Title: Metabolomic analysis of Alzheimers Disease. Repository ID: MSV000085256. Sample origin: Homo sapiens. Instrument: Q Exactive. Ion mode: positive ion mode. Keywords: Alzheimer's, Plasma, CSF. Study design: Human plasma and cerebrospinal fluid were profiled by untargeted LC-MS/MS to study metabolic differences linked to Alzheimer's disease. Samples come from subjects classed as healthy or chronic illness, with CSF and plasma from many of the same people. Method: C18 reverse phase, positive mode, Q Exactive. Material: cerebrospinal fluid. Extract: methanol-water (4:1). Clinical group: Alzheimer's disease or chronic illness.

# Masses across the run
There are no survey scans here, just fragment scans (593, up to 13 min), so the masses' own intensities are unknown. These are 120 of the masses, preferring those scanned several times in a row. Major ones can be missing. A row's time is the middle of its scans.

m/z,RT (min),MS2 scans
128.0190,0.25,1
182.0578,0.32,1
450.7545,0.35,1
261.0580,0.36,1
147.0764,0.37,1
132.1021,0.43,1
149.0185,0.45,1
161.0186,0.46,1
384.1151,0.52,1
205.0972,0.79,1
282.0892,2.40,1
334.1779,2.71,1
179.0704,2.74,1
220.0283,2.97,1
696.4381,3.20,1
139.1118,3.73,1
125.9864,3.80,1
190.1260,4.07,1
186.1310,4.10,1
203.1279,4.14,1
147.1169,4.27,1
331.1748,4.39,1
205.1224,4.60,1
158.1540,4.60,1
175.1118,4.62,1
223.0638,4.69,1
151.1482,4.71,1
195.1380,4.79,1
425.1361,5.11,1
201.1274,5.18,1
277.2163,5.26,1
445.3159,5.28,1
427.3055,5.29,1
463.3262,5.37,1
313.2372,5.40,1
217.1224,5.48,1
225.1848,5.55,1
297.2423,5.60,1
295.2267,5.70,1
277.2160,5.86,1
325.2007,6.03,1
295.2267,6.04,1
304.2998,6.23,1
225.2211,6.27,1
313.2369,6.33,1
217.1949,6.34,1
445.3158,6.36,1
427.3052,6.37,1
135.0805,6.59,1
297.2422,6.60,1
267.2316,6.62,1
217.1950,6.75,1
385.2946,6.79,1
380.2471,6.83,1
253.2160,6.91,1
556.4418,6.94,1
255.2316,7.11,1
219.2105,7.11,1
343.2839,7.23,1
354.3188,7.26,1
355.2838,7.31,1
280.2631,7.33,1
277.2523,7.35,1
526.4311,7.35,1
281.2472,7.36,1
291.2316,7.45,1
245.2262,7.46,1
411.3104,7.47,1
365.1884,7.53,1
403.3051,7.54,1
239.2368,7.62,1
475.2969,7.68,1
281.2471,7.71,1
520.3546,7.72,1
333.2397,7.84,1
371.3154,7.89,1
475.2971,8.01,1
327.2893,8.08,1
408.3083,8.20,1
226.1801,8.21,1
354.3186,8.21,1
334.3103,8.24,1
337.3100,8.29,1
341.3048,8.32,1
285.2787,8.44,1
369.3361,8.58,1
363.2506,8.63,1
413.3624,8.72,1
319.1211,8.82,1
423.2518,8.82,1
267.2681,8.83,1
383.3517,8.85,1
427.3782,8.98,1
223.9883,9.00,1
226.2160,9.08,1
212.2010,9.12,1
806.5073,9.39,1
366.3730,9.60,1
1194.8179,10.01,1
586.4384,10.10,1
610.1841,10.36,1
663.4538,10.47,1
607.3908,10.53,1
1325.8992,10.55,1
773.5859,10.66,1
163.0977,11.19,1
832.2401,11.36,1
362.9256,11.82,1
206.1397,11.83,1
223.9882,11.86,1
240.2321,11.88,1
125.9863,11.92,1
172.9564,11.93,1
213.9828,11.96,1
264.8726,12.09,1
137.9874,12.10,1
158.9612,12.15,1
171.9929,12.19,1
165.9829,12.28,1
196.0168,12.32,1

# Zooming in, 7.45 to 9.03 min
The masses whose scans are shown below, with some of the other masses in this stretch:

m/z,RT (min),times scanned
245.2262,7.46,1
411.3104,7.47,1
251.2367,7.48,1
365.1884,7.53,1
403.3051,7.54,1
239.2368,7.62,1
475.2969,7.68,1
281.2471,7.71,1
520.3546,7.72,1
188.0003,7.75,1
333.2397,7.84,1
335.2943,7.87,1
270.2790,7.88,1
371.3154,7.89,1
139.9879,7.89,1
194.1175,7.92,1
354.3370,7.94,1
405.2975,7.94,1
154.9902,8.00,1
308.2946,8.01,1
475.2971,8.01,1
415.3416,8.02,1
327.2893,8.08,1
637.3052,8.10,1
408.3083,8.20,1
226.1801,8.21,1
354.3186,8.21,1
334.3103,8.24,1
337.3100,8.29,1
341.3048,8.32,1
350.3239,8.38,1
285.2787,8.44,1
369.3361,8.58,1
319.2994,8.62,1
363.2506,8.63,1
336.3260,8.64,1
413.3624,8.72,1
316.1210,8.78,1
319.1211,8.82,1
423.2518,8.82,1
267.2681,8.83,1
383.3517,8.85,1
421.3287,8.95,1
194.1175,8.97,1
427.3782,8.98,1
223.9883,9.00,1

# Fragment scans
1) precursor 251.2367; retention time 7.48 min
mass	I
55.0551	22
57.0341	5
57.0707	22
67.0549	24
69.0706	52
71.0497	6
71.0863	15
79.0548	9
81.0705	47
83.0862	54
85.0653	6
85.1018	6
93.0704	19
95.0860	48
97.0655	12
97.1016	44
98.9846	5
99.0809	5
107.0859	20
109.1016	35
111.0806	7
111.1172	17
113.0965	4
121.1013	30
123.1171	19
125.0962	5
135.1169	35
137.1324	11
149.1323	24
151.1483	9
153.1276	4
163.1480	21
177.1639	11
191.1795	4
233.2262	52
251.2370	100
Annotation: Composition C17H31O+; not identified further. Estimated probability 1.00.
Peak formulas, by exact mass:
- 251.2370 precursor
- 191.1795 C14H23+
- 177.1639 C13H21+
- 163.1480 C12H19+
- 153.1276 C10H17O+
- 151.1483 C11H19+
- 149.1323 C11H17+
- 137.1324 C10H17+
- 135.1169 C10H15+
- 125.0962 C8H13O+
- 123.1171 C9H15+
- 121.1013 C9H13+
- 113.0965 C7H13O+
- 111.1172 C8H15+
- 111.0806 C7H11O+
- 109.1016 C8H13+
- 107.0859 C8H11+
- 99.0809 C6H11O+
- 97.1016 C7H13+
- 97.0655 C6H9O+
- 95.0860 C7H11+
- 93.0704 C7H9+
- 85.1018 C6H13+
- 85.0653 C5H9O+
- 83.0862 C6H11+
- 81.0705 C6H9+
- 79.0548 C6H7+
- 71.0863 C5H11+
- 71.0497 C4H7O+
- 69.0706 C5H9+
- 67.0549 C5H7+
- 57.0707 C4H9+
- 57.0341 C3H5O+
- 55.0551 C4H7+

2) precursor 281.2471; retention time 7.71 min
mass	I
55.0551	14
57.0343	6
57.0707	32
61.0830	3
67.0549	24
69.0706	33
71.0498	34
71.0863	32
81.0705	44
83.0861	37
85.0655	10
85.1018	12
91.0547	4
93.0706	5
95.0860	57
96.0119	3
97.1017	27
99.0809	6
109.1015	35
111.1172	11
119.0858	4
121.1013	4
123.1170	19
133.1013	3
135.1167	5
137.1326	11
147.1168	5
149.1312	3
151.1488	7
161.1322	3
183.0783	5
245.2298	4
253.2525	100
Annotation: Composition C18H33O2+; not identified further. Estimated probability 1.00.
Peak formulas, by exact mass:
- 151.1488 C11H19+
- 147.1168 C11H15+
- 137.1326 C10H17+
- 135.1167 C10H15+
- 123.1170 C9H15+
- 119.0858 C9H11+
- 111.1172 C8H15+
- 109.1015 C8H13+
- 99.0809 C6H11O+
- 97.1017 C7H13+
- 95.0860 C7H11+
- 93.0706 C7H9+
- 91.0547 C7H7+
- 85.1018 C6H13+
- 85.0655 C5H9O+
- 83.0861 C6H11+
- 81.0705 C6H9+
- 71.0863 C5H11+
- 71.0498 C4H7O+
- 69.0706 C5H9+
- 67.0549 C5H7+
- 57.0707 C4H9+
- 57.0343 C3H5O+
- 55.0551 C4H7+
Ranked candidates for C18H34O3 [M+H-H2O]+:
- 0.30 5-Ketostearic acid, CCCCCCCCCCCCCC(=O)CCCC(=O)O
- 0.03 6-[(1S)-1-hydroxytridecyl]oxan-2-one, CCCCCCCCCCCCC(O)C1CCCC(=O)O1
- 0.67 none of these

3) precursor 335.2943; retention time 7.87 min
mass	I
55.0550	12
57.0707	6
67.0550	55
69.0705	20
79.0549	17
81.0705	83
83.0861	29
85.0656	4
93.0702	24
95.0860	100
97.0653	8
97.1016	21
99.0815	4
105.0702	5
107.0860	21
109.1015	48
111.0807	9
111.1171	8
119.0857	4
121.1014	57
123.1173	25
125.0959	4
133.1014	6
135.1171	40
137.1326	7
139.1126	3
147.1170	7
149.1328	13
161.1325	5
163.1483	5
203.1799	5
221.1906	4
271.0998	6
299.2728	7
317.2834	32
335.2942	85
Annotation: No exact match. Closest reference: FA 18:1 ([M+H-H2O]+ 265.2526), shifted by +70.0419 (+C4H6O). Ion formula C22H39O2+. The link is tentative.
Peak formulas, by exact mass:
- 335.2942 precursor
- 221.1906 C15H25O+
- 163.1483 C12H19+
- 149.1328 C11H17+
- 139.1126 C9H15O+
- 137.1326 C10H17+
- 135.1171 C10H15+
- 125.0959 C8H13O+
- 123.1173 C9H15+
- 121.1014 C9H13+
- 111.1171 C8H15+
- 111.0807 C7H11O+
- 109.1015 C8H13+
- 107.0860 C8H11+
- 99.0815 C6H11O+
- 97.1016 C7H13+
- 97.0653 C6H9O+
- 95.0860 C7H11+
- 93.0702 C7H9+
- 85.0656 C5H9O+
- 83.0861 C6H11+
- 81.0705 C6H9+
- 79.0549 C6H7+
- 69.0705 C5H9+
- 67.0550 C5H7+
- 57.0707 C4H9+
- 55.0550 C4H7+

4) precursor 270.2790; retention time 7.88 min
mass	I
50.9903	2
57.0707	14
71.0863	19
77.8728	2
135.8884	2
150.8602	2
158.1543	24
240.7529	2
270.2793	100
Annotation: Likely formula C17H35NO ([M+H]+, ion C17H36NO+). Estimated probability 0.97.
Peak formulas, by exact mass:
- 270.2793 precursor
- 158.1543 C9H20NO+
- 71.0863 C5H11+
- 57.0707 C4H9+
Ranked candidates for C17H35NO [M+H]+:
- 0.28 N,N-bis(2-ethylhexyl)formamide, CCCCC(CC)CN(C=O)CC(CC)CCCC
- 0.06 N,N-dioctylformamide, CCCCCCCCN(C=O)CCCCCCCC
- 0.04 N-octylnonanamide, CCCCCCCCNC(=O)CCCCCCCC
- 0.62 none of these

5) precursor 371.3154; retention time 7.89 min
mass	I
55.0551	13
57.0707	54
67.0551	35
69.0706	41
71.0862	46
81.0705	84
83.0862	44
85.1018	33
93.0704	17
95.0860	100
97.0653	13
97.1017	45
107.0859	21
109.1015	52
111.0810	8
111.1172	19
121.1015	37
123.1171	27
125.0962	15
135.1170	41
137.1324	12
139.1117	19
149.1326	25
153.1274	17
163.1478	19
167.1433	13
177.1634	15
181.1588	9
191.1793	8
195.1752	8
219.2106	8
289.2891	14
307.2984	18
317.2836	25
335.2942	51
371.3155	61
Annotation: Likely Docosanedioate, O=C(O)CCCCCCCCCCCCCCCCCCCCC(=O)O or a close isomer (C22H42O4, [M+H]+). Estimated probability 0.70. Class: Fatty Acyls.
Peak formulas, by exact mass:
- 371.3155 precursor
- 289.2891 C21H37+
- 195.1752 C13H23O+
- 191.1793 C14H23+
- 181.1588 C12H21O+
- 177.1634 C13H21+
- 167.1433 C11H19O+
- 163.1478 C12H19+
- 153.1274 C10H17O+
- 149.1326 C11H17+
- 139.1117 C9H15O+
- 137.1324 C10H17+
- 135.1170 C10H15+
- 125.0962 C8H13O+
- 123.1171 C9H15+
- 121.1015 C9H13+
- 111.1172 C8H15+
- 111.0810 C7H11O+
- 109.1015 C8H13+
- 107.0859 C8H11+
- 97.1017 C7H13+
- 97.0653 C6H9O+
- 95.0860 C7H11+
- 93.0704 C7H9+
- 85.1018 C6H13+
- 83.0862 C6H11+
- 81.0705 C6H9+
- 71.0862 C5H11+
- 69.0706 C5H9+
- 67.0551 C5H7+
- 57.0707 C4H9+
- 55.0551 C4H7+

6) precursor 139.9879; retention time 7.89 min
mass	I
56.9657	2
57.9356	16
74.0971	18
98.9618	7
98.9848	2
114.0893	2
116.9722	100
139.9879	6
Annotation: Reads as inorganic or metal-containing ion. Estimated probability 0.80.

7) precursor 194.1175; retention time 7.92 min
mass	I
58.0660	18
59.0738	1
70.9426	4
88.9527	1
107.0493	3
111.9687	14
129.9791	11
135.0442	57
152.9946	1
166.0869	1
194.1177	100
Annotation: Tentatively (4-carboxyphenyl)methyl-trimethylazanium, C[N+](C)(C)Cc1ccc(C(=O)O)cc1 (C11H16NO2, [M]+). Estimated probability 0.57.
Peak formulas, by exact mass:
- 194.1177 precursor
- 135.0442 C8H7O2+
- 107.0493 C7H7O+
- 58.0660 C3H8N+
Ranked candidates for C11H16NO2 [M]+:
- 0.57 (4-carboxyphenyl)methyl-trimethylazanium, C[N+](C)(C)Cc1ccc(C(=O)O)cc1
- 0.06 (3-carboxyphenyl)methyl-trimethylazanium, C[N+](C)(C)Cc1cccc(C(=O)O)c1
- 0.37 none of these

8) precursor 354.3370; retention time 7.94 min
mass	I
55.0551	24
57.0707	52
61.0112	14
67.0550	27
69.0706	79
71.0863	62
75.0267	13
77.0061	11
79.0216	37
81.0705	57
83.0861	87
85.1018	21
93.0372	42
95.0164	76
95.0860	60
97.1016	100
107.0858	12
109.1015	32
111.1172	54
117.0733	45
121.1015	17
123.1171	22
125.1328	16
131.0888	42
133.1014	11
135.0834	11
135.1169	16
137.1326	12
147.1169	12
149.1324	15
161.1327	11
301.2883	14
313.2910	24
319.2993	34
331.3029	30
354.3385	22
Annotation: Ion formula probably C22H44NO2+. Estimated probability 0.53.
Peak formulas, by exact mass:
- 354.3385 precursor
- 161.1327 C12H17+
- 149.1324 C11H17+
- 147.1169 C11H15+
- 137.1326 C10H17+
- 135.1169 C10H15+
- 133.1014 C10H13+
- 125.1328 C9H17+
- 123.1171 C9H15+
- 121.1015 C9H13+
- 111.1172 C8H15+
- 109.1015 C8H13+
- 107.0858 C8H11+
- 97.1016 C7H13+
- 95.0860 C7H11+
- 85.1018 C6H13+
- 83.0861 C6H11+
- 81.0705 C6H9+
- 71.0863 C5H11+
- 69.0706 C5H9+
- 67.0550 C5H7+
- 57.0707 C4H9+
- 55.0551 C4H7+

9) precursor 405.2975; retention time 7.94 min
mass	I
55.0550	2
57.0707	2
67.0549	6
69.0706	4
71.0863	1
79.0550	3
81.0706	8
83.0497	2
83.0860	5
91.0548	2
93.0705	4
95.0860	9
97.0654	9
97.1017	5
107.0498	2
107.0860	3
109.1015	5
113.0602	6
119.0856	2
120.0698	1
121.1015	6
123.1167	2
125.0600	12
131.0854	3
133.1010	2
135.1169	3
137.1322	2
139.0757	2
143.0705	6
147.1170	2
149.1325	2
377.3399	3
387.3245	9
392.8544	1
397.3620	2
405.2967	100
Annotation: Tentatively the lipid MG 20:2 (C23H42O4, [M+Na]+). Estimated probability 0.53.
Peak formulas, by exact mass:
- 405.2967 precursor
- 149.1325 C11H17+
- 147.1170 C11H15+
- 143.0705 C7H11O3+
- 139.0757 C8H11O2+
- 137.1322 C10H17+
- 135.1169 C10H15+
- 133.1010 C10H13+
- 131.0854 C10H11+
- 125.0600 C7H9O2+
- 123.1167 C9H15+
- 121.1015 C9H13+
- 119.0856 C9H11+
- 113.0602 C6H9O2+
- 109.1015 C8H13+
- 107.0860 C8H11+
- 107.0498 C7H7O+
- 97.1017 C7H13+
- 97.0654 C6H9O+
- 95.0860 C7H11+
- 93.0705 C7H9+
- 91.0548 C7H7+
- 83.0860 C6H11+
- 83.0497 C5H7O+
- 81.0706 C6H9+
- 79.0550 C6H7+
- 71.0863 C5H11+
- 69.0706 C5H9+
- 67.0549 C5H7+
- 57.0707 C4H9+
- 55.0550 C4H7+

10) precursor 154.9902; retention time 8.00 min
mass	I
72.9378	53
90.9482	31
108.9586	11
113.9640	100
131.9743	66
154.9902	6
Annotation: Reads as inorganic or metal-containing ion. Estimated probability 0.80.

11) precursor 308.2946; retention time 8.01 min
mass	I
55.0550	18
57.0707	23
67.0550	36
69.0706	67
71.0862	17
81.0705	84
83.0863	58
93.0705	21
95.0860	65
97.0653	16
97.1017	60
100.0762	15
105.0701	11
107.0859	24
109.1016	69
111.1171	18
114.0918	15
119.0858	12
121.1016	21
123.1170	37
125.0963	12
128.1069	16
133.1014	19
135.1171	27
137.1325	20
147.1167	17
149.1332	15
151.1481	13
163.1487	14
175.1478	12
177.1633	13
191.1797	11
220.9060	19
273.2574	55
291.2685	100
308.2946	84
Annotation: Tentatively the lipid FA 20:2 amide (C20H37NO, [M+H]+). Estimated probability 0.59.
Peak formulas, by exact mass:
- 308.2946 precursor
- 291.2685 C20H35O+
- 191.1797 C14H23+
- 163.1487 C12H19+
- 151.1481 C11H19+
- 149.1332 C11H17+
- 147.1167 C11H15+
- 137.1325 C10H17+
- 135.1171 C10H15+
- 133.1014 C10H13+
- 128.1069 C7H14NO+
- 125.0963 C8H13O+
- 123.1170 C9H15+
- 121.1016 C9H13+
- 119.0858 C9H11+
- 114.0918 C6H12NO+
- 111.1171 C8H15+
- 109.1016 C8H13+
- 107.0859 C8H11+
- 105.0701 C8H9+
- 100.0762 C5H10NO+
- 97.1017 C7H13+
- 97.0653 C6H9O+
- 95.0860 C7H11+
- 93.0705 C7H9+
- 83.0863 C6H11+
- 81.0705 C6H9+
- 71.0862 C5H11+
- 69.0706 C5H9+
- 67.0550 C5H7+
- 57.0707 C4H9+
- 55.0550 C4H7+

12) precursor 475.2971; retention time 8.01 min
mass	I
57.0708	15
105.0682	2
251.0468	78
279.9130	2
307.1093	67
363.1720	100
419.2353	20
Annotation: Tentatively bis(2,4-ditert-butylphenyl) hydrogen phosphate, CC(C)(C)c1ccc(OP(=O)(O)Oc2ccc(C(C)(C)C)cc2C(C)(C)C)c(C(C)(C)C)c1 (C28H43O4P, [M+H]+). Estimated probability 0.59. Class: Organic phosphoric acids and derivatives.
Peak formulas, by exact mass:
- 419.2353 C24H36O4P+
- 363.1720 C20H28O4P+
- 251.0468 C12H12O4P+
- 57.0708 C4H9+
Ranked candidates for C28H43O4P [M+H]+:
- 0.59 bis(2,4-ditert-butylphenyl) hydrogen phosphate, CC(C)(C)c1ccc(OP(=O)(O)Oc2ccc(C(C)(C)C)cc2C(C)(C)C)c(C(C)(C)C)c1
- 0.41 none of these

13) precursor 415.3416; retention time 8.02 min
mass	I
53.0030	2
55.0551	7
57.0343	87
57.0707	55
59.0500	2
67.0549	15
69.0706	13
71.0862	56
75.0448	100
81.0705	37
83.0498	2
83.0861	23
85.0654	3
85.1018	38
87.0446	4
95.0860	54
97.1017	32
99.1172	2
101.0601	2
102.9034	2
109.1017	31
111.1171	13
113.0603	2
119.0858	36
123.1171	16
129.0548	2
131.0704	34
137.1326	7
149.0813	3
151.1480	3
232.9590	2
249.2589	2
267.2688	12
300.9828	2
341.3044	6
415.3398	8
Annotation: Likely formula C24H46O5 ([M+H]+, ion C24H47O5+). Estimated probability 0.81. Class: Glycerolipids.
Peak formulas, by exact mass:
- 415.3398 precursor
- 267.2688 C18H35O+
- 137.1326 C10H17+
- 131.0704 C6H11O3+
- 123.1171 C9H15+
- 119.0858 C9H11+
- 111.1171 C8H15+
- 109.1017 C8H13+
- 97.1017 C7H13+
- 95.0860 C7H11+
- 85.1018 C6H13+
- 83.0861 C6H11+
- 81.0705 C6H9+
- 75.0448 C3H7O2+
- 71.0862 C5H11+
- 69.0706 C5H9+
- 67.0549 C5H7+
- 57.0707 C4H9+
- 57.0343 C3H5O+
- 55.0551 C4H7+
Ranked candidates for C24H48O6 [M+H-H2O]+:
- 0.11 3-(2,3-Dihydroxypropoxy)-2-hydroxypropyl stearate, CCCCCCCCCCCCCCCCCC(=O)OCC(O)COCC(O)CO
- 0.03 [2-(2,3-dihydroxypropoxy)-3-hydroxypropyl] octadecanoate, CCCCCCCCCCCCCCCCCC(=O)OCC(CO)OCC(O)CO
- 0.86 none of these

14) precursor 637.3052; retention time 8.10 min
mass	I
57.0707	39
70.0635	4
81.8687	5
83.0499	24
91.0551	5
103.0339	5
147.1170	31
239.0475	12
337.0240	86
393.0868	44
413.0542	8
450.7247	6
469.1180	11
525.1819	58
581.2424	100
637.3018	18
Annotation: Ion formula probably C33H51O8P2+. Estimated probability 0.77.
Peak formulas, by exact mass:
- 637.3018 precursor
- 525.1819 C25H35O8P2+
- 469.1180 C21H27O8P2+
- 393.0868 C15H23O8P2+
- 337.0240 C11H15O8P2+
- 239.0475 C11H12O4P+
- 147.1170 C11H15+
- 91.0551 C7H7+
- 83.0499 C5H7O+
- 57.0707 C4H9+

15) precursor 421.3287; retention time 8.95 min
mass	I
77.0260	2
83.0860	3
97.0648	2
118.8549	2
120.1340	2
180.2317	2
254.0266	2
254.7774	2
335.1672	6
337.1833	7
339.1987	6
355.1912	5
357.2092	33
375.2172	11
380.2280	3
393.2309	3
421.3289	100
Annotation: Low-mass fragments fit 97.0648 C6H9O+, 83.0860 C6H11+.

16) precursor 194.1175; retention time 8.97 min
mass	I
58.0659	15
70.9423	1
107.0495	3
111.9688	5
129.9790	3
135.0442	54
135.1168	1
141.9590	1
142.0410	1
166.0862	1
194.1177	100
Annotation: Tentatively (4-carboxyphenyl)methyl-trimethylazanium, C[N+](C)(C)Cc1ccc(C(=O)O)cc1 (C11H16NO2, [M]+). Estimated probability 0.58.
Peak formulas, by exact mass:
- 194.1177 precursor
- 135.0442 C8H7O2+
- 107.0495 C7H7O+
- 58.0659 C3H8N+
Ranked candidates for C11H16NO2 [M]+:
- 0.58 (4-carboxyphenyl)methyl-trimethylazanium, C[N+](C)(C)Cc1ccc(C(=O)O)cc1
- 0.06 (3-carboxyphenyl)methyl-trimethylazanium, C[N+](C)(C)Cc1cccc(C(=O)O)c1
- 0.36 none of these

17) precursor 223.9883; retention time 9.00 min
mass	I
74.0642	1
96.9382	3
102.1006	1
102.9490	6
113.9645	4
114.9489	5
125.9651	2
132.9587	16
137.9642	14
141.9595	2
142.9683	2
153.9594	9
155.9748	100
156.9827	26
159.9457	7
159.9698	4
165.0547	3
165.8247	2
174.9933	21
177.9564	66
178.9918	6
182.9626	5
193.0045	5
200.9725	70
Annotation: Reads as inorganic or metal-containing ion. Estimated probability 0.80.

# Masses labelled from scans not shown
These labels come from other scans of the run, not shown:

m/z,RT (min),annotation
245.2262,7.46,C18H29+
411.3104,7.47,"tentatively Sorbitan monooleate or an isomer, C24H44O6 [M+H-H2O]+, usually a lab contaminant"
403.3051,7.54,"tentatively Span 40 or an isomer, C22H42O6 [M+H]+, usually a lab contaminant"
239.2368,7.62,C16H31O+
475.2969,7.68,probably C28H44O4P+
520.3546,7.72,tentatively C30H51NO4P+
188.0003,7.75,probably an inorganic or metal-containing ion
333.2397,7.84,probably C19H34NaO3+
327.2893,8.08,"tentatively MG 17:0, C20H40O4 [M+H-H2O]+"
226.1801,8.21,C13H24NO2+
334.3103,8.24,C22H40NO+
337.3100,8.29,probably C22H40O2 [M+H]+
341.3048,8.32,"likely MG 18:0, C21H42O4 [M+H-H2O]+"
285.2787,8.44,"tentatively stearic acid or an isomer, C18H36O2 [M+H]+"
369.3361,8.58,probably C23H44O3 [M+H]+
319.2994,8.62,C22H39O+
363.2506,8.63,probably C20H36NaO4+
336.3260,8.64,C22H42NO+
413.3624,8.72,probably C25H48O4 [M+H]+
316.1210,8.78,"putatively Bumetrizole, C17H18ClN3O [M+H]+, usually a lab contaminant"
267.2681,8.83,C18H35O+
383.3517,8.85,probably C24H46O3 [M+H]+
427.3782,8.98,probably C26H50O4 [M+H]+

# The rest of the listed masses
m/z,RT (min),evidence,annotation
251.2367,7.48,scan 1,C17H31O+
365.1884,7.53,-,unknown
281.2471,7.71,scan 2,C18H33O2+
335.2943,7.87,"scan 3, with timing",probably [M+H-2H2O]+ of the molecule that gives 371.3154 (likely Docosanedioate or an isomer)
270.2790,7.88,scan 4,probably C17H35NO [M+H]+
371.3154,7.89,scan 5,"likely Docosanedioate or an isomer, C22H42O4 [M+H]+"
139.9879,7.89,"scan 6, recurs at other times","probably an inorganic or metal-containing ion (perhaps background, or a peak's tail)"
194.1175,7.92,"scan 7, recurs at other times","tentatively (4-carboxyphenyl)methyl-trimethylazanium, C11H16NO2 [M]+, usually a lab contaminant (perhaps background, or a peak's tail)"
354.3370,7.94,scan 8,tentatively C22H44NO2+
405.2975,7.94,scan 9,"tentatively MG 20:2, C23H42O4 [M+Na]+"
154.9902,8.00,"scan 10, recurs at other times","probably an inorganic or metal-containing ion (perhaps background, or a peak's tail)"
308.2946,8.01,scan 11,"tentatively FA 20:2 amide, C20H37NO [M+H]+"
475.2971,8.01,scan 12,"tentatively bis(2,4-ditert-butylphenyl) hydrogen phosphate, C28H43O4P [M+H]+, usually a lab contaminant"
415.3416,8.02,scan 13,probably C24H46O5 [M+H]+
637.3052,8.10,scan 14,tentatively C33H51O8P2+
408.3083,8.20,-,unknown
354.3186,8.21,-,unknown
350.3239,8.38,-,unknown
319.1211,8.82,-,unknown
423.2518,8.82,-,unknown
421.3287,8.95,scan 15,unknown
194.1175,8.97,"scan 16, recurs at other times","tentatively (4-carboxyphenyl)methyl-trimethylazanium, C11H16NO2 [M]+, usually a lab contaminant (perhaps background, or a peak's tail)"
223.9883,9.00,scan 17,probably an inorganic or metal-containing ion

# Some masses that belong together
- At 7.89 min, 2 masses probably come from one molecule, likely Docosanedioate or an isomer (C22H42O4): 371.3154 [M+H]+ and 335.2943 [M+H-2H2O]+.